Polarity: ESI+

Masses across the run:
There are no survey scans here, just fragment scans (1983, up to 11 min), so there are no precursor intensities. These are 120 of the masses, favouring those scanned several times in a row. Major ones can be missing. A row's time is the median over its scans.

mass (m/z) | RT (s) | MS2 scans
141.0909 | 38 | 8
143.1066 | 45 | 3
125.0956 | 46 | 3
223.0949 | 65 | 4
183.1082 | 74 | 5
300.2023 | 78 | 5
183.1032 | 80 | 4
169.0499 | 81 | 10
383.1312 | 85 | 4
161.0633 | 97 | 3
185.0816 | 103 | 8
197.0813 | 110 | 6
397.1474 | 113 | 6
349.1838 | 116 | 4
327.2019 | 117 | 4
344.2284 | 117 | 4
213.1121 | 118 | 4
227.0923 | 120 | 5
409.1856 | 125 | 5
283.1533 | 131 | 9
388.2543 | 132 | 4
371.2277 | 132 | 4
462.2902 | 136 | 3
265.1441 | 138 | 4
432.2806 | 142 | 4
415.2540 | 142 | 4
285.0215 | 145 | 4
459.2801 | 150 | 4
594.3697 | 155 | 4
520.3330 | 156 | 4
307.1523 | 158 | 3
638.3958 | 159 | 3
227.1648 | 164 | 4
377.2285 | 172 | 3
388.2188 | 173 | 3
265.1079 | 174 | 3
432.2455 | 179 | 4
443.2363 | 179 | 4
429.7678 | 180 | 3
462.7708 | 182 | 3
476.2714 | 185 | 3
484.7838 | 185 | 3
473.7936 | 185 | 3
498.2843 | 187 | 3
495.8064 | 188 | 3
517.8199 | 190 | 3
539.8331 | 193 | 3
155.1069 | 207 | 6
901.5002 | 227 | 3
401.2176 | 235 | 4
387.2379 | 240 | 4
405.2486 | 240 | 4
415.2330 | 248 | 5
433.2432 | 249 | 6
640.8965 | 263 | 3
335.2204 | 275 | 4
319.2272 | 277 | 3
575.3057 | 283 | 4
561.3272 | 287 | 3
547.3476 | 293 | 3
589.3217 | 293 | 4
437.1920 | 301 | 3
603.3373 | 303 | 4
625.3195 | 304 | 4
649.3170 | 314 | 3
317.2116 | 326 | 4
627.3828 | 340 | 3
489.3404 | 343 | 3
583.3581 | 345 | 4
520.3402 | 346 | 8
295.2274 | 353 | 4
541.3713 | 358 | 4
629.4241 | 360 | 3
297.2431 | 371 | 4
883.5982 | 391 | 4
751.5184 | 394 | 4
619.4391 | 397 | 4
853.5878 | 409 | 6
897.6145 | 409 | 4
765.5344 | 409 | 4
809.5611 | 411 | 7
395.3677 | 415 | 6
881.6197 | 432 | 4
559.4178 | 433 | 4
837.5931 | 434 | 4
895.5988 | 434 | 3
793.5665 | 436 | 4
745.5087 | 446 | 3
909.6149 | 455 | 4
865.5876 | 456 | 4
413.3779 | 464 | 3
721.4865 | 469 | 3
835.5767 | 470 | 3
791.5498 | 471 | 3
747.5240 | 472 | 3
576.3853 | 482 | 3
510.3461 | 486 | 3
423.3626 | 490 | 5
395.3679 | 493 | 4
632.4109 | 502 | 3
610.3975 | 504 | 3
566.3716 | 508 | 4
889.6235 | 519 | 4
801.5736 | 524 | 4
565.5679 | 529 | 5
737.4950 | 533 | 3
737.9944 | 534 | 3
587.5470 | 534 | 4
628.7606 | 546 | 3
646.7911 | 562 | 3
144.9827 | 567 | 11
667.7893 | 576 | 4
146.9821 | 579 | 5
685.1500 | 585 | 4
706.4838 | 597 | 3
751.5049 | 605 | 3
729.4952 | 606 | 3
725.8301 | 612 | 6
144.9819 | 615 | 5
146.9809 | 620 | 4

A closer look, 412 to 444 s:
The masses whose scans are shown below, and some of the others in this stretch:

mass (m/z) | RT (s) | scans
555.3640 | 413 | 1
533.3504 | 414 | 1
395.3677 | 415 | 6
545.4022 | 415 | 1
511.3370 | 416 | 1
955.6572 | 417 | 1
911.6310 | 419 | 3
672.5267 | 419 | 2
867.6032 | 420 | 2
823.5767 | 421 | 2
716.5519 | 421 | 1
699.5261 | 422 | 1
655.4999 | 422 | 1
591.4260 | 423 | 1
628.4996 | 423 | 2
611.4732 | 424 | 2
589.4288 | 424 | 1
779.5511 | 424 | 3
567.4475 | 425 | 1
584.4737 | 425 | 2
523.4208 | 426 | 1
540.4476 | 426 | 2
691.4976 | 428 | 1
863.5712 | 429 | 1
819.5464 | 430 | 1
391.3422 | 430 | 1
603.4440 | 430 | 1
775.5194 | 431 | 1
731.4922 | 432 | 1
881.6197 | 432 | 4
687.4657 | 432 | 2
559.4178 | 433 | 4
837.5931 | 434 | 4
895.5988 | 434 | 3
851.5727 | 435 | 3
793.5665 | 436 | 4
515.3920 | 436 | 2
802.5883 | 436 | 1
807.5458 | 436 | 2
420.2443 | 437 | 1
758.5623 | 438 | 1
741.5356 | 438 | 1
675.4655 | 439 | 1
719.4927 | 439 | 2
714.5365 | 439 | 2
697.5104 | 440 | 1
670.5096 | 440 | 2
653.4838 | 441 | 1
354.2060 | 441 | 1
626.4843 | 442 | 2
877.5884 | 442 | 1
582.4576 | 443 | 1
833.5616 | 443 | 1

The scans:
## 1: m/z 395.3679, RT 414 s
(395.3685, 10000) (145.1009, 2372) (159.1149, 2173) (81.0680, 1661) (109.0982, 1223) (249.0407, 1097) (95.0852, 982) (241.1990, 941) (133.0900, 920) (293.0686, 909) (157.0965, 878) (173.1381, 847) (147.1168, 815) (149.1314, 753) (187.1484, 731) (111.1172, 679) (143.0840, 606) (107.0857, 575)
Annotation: Tentative composition C29H47+.

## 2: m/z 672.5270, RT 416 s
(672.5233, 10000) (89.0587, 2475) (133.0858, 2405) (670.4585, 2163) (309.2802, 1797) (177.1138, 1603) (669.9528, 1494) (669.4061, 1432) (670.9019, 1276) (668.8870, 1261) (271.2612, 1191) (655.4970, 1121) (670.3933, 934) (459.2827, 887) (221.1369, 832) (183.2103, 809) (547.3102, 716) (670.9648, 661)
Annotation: Tentative composition C34H74NO11+.

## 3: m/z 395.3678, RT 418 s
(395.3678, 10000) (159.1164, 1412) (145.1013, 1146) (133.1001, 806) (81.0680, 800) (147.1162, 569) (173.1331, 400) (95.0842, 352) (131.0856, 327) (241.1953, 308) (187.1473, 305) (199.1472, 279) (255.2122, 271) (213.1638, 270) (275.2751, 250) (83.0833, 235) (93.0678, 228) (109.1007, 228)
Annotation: Tentative composition C29H47+. Confidence 0.88. Likely class: Steroids and steroid derivatives.
Peaks: 109.1007 C8H13+ | 131.0856 C10H11+ | 133.1001 C10H13+ | 145.1013 C11H13+ | 147.1162 C11H15+ | 159.1164 C12H15+ | 173.1331 C13H17+ | 187.1473 C14H19+ | 199.1472 C15H19+ | 213.1638 C16H21+ | 241.1953 C18H25+ | 395.3678 C29H47+ (precursor)
Possible structures (probability): 0.19 Ikshusterol, CCC(CCC(C)C1CCC2C3C(O)C=C4CC(O)CCC4(C)C3CCC12C)C(C)C as [M+H-2H2O]+ | 0.04 Stigmast-4-ene-3,6-diol, CCC(CCC(C)C1CCC2C3CC(O)C4=CC(O)CCC4(C)C3CCC12C)C(C)C as [M+H-2H2O]+ | 0.04 CCC(CCC(C)C1CCC2C3C=CC4=CC=CCC4(C)C3CCC12C)C(C)C as [M+H]+ | 0.73 not listed

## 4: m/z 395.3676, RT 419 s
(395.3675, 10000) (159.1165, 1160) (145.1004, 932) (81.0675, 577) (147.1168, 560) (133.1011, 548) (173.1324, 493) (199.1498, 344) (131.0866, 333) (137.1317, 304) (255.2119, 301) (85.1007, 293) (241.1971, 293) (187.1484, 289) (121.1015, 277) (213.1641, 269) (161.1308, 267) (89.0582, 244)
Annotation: Tentative composition C29H47+. Confidence 0.88. Likely class: Steroids and steroid derivatives.
Peaks: 85.1007 C6H13+ | 121.1015 C9H13+ | 133.1011 C10H13+ | 137.1317 C10H17+ | 145.1004 C11H13+ | 147.1168 C11H15+ | 159.1165 C12H15+ | 173.1324 C13H17+ | 187.1484 C14H19+ | 213.1641 C16H21+ | 395.3675 C29H47+ (precursor)
Possible structures (probability): 0.19 Ikshusterol, CCC(CCC(C)C1CCC2C3C(O)C=C4CC(O)CCC4(C)C3CCC12C)C(C)C as [M+H-2H2O]+ | 0.04 Stigmast-4-ene-3,6-diol, CCC(CCC(C)C1CCC2C3CC(O)C4=CC(O)CCC4(C)C3CCC12C)C(C)C as [M+H-2H2O]+ | 0.04 CCC(CCC(C)C1CCC2C3C=CC4=CC=CCC4(C)C3CCC12C)C(C)C as [M+H]+ | 0.73 not listed

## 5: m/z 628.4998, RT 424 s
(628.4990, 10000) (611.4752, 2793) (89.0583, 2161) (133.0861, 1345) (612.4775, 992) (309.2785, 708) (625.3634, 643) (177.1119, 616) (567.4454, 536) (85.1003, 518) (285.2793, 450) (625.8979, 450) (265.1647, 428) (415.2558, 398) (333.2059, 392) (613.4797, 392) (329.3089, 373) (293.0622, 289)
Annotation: Ion formula C32H70NO10+; adduct and structure open. A better scan would help confirm this.

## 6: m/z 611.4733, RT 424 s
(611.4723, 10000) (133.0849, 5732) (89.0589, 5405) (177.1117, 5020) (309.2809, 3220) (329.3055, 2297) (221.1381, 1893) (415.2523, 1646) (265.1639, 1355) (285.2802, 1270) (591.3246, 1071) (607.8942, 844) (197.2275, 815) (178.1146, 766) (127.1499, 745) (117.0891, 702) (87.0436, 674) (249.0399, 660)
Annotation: [M+H]+ of C32H66O10; a weak lead is CCCCCCCCCCCCCCOCCOCCOCCOCCOCCOCCOCCOCCOCCO or something close to it. Confidence 0.68. Likely class: Organooxygen compounds.
Peaks: 87.0436 C4H7O2+ | 89.0589 C4H9O2+ | 133.0849 C6H13O3+ | 177.1117 C8H17O4+ | 221.1381 C10H21O5+ | 265.1639 C12H25O6+ | 329.3055 C20H41O3+ | 415.2523 C18H39O10+ | 611.4723 C32H67O10+ (precursor)

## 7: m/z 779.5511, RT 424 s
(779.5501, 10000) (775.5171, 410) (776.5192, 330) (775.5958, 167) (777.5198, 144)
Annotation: Tentative composition C39H80NaO13+. Another ion of the same compound would help confirm this.

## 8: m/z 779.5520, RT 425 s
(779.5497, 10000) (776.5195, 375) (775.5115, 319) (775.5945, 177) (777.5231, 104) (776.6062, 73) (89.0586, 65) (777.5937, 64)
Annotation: Tentative composition C39H80NaO13+. Another ion of the same compound would help confirm this.

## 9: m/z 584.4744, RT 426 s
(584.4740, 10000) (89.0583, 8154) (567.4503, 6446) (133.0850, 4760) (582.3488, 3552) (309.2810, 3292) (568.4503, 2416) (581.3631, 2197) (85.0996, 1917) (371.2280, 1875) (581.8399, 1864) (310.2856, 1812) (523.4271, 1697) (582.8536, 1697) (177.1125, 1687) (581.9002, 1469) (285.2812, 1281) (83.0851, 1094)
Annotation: Ion C30H66NO9+, likely [M+NH4]+ of C30H62O9; structure open.

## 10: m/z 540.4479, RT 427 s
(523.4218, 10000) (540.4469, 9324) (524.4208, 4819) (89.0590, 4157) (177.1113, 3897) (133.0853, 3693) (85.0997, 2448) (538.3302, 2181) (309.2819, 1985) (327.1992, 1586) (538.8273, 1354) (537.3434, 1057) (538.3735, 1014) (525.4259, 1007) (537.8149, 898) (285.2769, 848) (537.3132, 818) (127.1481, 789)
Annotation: Ion C28H62NO8+, likely [M+NH4]+ of C28H58O8; structure open. Confidence 0.91. Likely class: Organooxygen compounds.
Peaks: 127.1481 C9H19+ | 523.4218 C28H59O8+ | 540.4469 C28H62NO8+ (precursor)
Possible structures for C28H58O8 [M+NH4]+ (probability): 0.46 CCCCCCCCCCCCCCOCCOCCOCCOCCOCCOCCOCCO | 0.54 not listed

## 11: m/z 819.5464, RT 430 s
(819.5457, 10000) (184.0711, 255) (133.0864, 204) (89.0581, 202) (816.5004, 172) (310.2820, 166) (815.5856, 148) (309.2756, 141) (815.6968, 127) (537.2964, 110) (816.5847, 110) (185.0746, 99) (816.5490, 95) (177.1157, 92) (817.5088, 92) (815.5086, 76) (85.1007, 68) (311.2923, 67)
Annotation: Small ions: 133.0864 C6H13O3+, 85.1007 C6H13+. Possible markers: 133.0864 (polyethylene glycol unit). No confident formula. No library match.

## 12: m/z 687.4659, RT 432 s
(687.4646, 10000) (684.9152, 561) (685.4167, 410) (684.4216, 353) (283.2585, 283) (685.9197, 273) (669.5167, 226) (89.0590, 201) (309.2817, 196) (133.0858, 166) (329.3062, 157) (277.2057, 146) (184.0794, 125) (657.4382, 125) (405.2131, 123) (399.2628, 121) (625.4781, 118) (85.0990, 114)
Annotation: Small ions: 133.0858 C6H13O3+, 89.0590 C4H9O2+. Possible markers: 133.0858 (polyethylene glycol unit), 89.0590 (polyethylene glycol unit). No confident formula. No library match.

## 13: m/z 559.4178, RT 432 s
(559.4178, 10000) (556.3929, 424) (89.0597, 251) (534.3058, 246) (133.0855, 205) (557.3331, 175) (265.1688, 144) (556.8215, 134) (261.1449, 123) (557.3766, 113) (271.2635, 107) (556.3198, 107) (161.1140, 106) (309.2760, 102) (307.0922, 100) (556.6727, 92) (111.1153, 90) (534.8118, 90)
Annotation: Tentative composition C29H60NaO8+. A better scan would help confirm this.

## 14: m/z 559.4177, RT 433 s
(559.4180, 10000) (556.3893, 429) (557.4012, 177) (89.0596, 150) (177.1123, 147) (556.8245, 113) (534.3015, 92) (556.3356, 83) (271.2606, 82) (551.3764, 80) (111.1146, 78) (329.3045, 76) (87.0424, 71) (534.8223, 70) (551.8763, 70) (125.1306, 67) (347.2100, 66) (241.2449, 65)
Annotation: Tentative composition C29H60NaO8+. A better scan would help confirm this.

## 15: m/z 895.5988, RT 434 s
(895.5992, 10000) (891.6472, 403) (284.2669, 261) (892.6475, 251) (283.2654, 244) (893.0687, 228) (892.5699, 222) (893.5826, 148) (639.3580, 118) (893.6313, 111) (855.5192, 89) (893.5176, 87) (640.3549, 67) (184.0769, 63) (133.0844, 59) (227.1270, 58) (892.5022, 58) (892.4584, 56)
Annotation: Tentative composition C44H88NaO16+. Another ion of the same compound would help confirm this.

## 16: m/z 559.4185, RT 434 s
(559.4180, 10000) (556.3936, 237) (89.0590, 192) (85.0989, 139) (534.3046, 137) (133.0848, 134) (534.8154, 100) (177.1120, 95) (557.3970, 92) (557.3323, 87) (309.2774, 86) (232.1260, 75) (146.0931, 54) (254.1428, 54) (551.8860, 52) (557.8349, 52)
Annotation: Tentative composition C29H60NaO8+. A better scan would help confirm this.

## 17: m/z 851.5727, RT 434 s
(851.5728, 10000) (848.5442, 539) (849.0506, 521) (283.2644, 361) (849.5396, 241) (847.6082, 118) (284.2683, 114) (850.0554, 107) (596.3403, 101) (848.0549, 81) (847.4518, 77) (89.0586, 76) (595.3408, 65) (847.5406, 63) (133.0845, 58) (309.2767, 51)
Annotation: Tentative composition C42H84NaO15+. Another ion of the same compound would help confirm this.

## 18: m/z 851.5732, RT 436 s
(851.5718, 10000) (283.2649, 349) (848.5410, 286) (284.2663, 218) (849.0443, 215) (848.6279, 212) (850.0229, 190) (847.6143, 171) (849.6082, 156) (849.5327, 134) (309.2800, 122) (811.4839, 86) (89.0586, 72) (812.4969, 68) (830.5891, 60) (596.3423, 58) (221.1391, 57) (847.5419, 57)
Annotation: Tentative composition C42H84NaO15+. Another ion of the same compound would help confirm this.

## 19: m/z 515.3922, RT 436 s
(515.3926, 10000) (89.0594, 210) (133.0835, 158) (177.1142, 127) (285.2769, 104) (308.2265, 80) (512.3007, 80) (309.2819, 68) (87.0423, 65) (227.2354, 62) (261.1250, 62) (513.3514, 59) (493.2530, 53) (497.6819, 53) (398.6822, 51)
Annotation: Tentative composition C27H56NaO7+. A better scan would help confirm this.

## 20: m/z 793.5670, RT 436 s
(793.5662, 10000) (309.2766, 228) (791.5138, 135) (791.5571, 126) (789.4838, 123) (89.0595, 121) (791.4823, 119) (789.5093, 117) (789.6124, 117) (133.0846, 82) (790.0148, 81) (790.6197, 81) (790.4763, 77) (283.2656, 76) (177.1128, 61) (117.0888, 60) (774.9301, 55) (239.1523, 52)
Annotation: Tentative composition C44H83NaO8P+. Another ion of the same compound would help confirm this.

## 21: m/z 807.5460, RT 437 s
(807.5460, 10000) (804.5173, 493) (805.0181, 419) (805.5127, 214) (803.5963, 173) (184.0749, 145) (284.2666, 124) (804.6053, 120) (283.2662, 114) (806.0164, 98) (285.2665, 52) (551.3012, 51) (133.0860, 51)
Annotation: Tentative composition C40H80NaO14+. Another ion of the same compound would help confirm this.

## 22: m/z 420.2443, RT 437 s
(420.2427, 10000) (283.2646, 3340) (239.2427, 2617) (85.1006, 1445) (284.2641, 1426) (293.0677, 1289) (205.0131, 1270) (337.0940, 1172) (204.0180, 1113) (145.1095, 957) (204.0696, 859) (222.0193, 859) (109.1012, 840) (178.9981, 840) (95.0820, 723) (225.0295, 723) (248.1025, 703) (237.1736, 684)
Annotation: Small ions: 109.1012 C8H13+, 85.1006 C6H13+. No confident formula. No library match.

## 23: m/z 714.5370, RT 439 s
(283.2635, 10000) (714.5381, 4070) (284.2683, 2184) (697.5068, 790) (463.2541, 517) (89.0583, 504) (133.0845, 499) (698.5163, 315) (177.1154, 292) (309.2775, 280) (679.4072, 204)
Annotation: [M+NH4]+ of C36H72O12; probably CCCCCCCCCCCCCCCC(=O)OCCOCCOCCOCCOCCOCCOCCOCCOCCOCCO or a near isomer. Confidence 0.72. Likely class: Fatty Acyls.
Peaks: 283.2635 C18H35O2+ | 697.5068 C36H73O12+ | 714.5381 C36H76NO12+ (precursor)

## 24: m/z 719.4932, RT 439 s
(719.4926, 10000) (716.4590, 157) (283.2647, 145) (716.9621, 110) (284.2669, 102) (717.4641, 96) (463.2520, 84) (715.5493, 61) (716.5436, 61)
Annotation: Comes out with scan 23, and together they fit one molecule, C36H72O12, as [M+NH4]+ there and [M+Na]+ here. That would make the ion C36H72NaO12+.

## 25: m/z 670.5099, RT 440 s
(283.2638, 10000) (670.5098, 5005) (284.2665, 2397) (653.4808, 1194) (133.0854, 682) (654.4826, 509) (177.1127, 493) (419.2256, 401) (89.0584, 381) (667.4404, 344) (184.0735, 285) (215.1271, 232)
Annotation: Tentative composition C34H72NO11+. Another ion of the same compound would help confirm this. Confidence 0.73.
Peaks: 133.0854 C6H13O3+ | 177.1127 C8H17O4+ | 283.2638 C18H35O2+ | 653.4808 C34H69O11+ | 670.5098 C34H72NO11+ (precursor)

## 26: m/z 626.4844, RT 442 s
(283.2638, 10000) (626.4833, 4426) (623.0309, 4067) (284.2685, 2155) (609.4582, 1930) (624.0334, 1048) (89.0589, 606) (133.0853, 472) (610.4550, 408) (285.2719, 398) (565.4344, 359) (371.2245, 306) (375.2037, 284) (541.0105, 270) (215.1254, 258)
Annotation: [M+NH4]+ of C32H64O10; a weak lead is CCCCCCCCCCCCCCCC(=O)OCCOCCOCCOCCOCCOCCOCCOCCO or something close to it. Confidence 0.70. Likely class: Fatty Acyls.
Peaks: 89.0589 C4H9O2+ | 133.0853 C6H13O3+ | 283.2638 C18H35O2+ | 609.4582 C32H65O10+ | 626.4833 C32H68NO10+ (precursor)

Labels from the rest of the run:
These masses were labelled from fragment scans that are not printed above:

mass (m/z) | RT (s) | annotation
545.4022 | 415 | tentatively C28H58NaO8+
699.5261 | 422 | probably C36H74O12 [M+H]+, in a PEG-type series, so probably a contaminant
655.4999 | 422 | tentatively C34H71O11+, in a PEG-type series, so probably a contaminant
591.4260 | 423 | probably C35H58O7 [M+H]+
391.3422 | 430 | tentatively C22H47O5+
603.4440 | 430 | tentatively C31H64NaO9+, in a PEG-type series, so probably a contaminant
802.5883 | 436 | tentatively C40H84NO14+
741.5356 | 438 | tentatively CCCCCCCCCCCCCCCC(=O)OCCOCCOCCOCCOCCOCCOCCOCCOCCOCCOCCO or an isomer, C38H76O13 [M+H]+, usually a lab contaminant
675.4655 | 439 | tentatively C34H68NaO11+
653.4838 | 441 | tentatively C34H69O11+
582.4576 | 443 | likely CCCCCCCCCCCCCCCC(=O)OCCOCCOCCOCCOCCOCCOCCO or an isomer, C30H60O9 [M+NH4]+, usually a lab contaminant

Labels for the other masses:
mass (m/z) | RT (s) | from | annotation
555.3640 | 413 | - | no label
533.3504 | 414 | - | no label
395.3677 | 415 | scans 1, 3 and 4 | tentatively C29H47+
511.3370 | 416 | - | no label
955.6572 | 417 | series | likely a PEG-type polymer or detergent, in a series 44.026 Da apart in neutral mass
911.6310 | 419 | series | likely a PEG-type polymer or detergent, in a series 44.026 Da apart in neutral mass
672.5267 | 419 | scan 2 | tentatively C34H74NO11+, in a PEG-type series, so probably a contaminant
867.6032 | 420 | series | likely a PEG-type polymer or detergent, in a series 44.026 Da apart in neutral mass
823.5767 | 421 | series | likely a PEG-type polymer or detergent, in a series 44.026 Da apart in neutral mass
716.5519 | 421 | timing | probably [M+NH4]+ of the molecule that gives 699.5261 (C36H74O12), in a PEG-type series, so probably a contaminant
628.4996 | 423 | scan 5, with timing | probably [M+NH4]+ of the molecule that gives 611.4732 (tentatively CCCCCCCCCCCCCCOCCOCCOCCOCCOCCOCCOCCOCCOCCO or an isomer), usually a lab contaminant
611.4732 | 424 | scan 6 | tentatively CCCCCCCCCCCCCCOCCOCCOCCOCCOCCOCCOCCOCCOCCO or an isomer, C32H66O10 [M+H]+, usually a lab contaminant
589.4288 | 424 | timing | probably [M+Na]+ of the molecule that gives 584.4737 (C30H62O9), in a PEG-type series, so probably a contaminant
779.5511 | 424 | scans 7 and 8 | tentatively C39H80NaO13+, in a PEG-type series, so probably a contaminant
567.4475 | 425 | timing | probably [M+H]+ of the molecule that gives 584.4737 (C30H62O9), in a PEG-type series, so probably a contaminant
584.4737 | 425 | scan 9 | probably C30H62O9 [M+NH4]+, in a PEG-type series, so probably a contaminant
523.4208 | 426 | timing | probably [M+H]+ of the molecule that gives 540.4476 (C28H58O8), in a PEG-type series, so probably a contaminant
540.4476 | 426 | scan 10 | probably C28H58O8 [M+NH4]+, in a PEG-type series, so probably a contaminant
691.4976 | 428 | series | likely a PEG-type polymer or detergent, in a series 44.026 Da apart in neutral mass
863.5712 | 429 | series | likely a PEG-type polymer or detergent, in a series 44.026 Da apart in neutral mass
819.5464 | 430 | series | likely a PEG-type polymer or detergent, in a series 44.026 Da apart in neutral mass
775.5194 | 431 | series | likely a PEG-type polymer or detergent, in a series 44.026 Da apart in neutral mass
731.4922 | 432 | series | likely a PEG-type polymer or detergent, in a series 44.026 Da apart in neutral mass
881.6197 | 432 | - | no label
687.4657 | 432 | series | likely a PEG-type polymer or detergent, in a series 44.026 Da apart in neutral mass
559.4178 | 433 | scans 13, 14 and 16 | tentatively C29H60NaO8+, in a PEG-type series, so probably a contaminant
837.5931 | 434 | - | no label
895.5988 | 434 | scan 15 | tentatively C44H88NaO16+
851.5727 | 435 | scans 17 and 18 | tentatively C42H84NaO15+
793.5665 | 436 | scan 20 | tentatively C44H83NaO8P+
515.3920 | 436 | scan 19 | tentatively C27H56NaO7+, in a PEG-type series, so probably a contaminant
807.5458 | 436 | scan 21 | tentatively C40H80NaO14+
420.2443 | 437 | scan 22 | no label
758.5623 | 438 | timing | probably [M+NH4]+ of the molecule that gives 741.5356 (C38H76O13), usually a lab contaminant
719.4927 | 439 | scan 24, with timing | probably [M+Na]+ of the molecule that gives 714.5365 (C36H72O12), usually a lab contaminant
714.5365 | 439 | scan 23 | likely CCCCCCCCCCCCCCCC(=O)OCCOCCOCCOCCOCCOCCOCCOCCOCCOCCO or an isomer, C36H72O12 [M+NH4]+, usually a lab contaminant
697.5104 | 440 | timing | probably [M+H]+ of the molecule that gives 714.5365 (C36H72O12), usually a lab contaminant
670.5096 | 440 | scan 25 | tentatively C34H72NO11+
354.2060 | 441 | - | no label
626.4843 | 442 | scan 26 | tentatively CCCCCCCCCCCCCCCC(=O)OCCOCCOCCOCCOCCOCCOCCOCCO or an isomer, C32H64O10 [M+NH4]+, usually a lab contaminant
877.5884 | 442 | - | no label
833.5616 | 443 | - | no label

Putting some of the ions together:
- At 422 s, 2 masses probably come from one molecule, C36H74O12, in a PEG-type series, so probably a contaminant: 699.5261 [M+H]+ and 716.5519 [M+NH4]+.
- At 424 s, 2 masses probably come from one molecule, tentatively CCCCCCCCCCCCCCOCCOCCOCCOCCOCCOCCOCCOCCOCCO or an isomer (C32H66O10), usually a lab contaminant: 611.4732 [M+H]+ and 628.4996 [M+NH4]+.
- At 425 s, 3 masses probably come from one molecule, C30H62O9, in a PEG-type series, so probably a contaminant: 584.4737 [M+NH4]+, 567.4475 [M+H]+ and 589.4288 [M+Na]+.
- At 426 s, 2 masses probably come from one molecule, C28H58O8, in a PEG-type series, so probably a contaminant: 540.4476 [M+NH4]+ and 523.4208 [M+H]+.
- At 438 s, 2 masses probably come from one molecule, tentatively CCCCCCCCCCCCCCCC(=O)OCCOCCOCCOCCOCCOCCOCCOCCOCCOCCOCCO or an isomer (C38H76O13), usually a lab contaminant: 741.5356 [M+H]+ and 758.5623 [M+NH4]+.
- At 439 s, 3 masses probably come from one molecule, likely CCCCCCCCCCCCCCCC(=O)OCCOCCOCCOCCOCCOCCOCCOCCOCCOCCO or an isomer (C36H72O12), usually a lab contaminant: 714.5365 [M+NH4]+, 697.5104 [M+H]+ and 719.4927 [M+Na]+.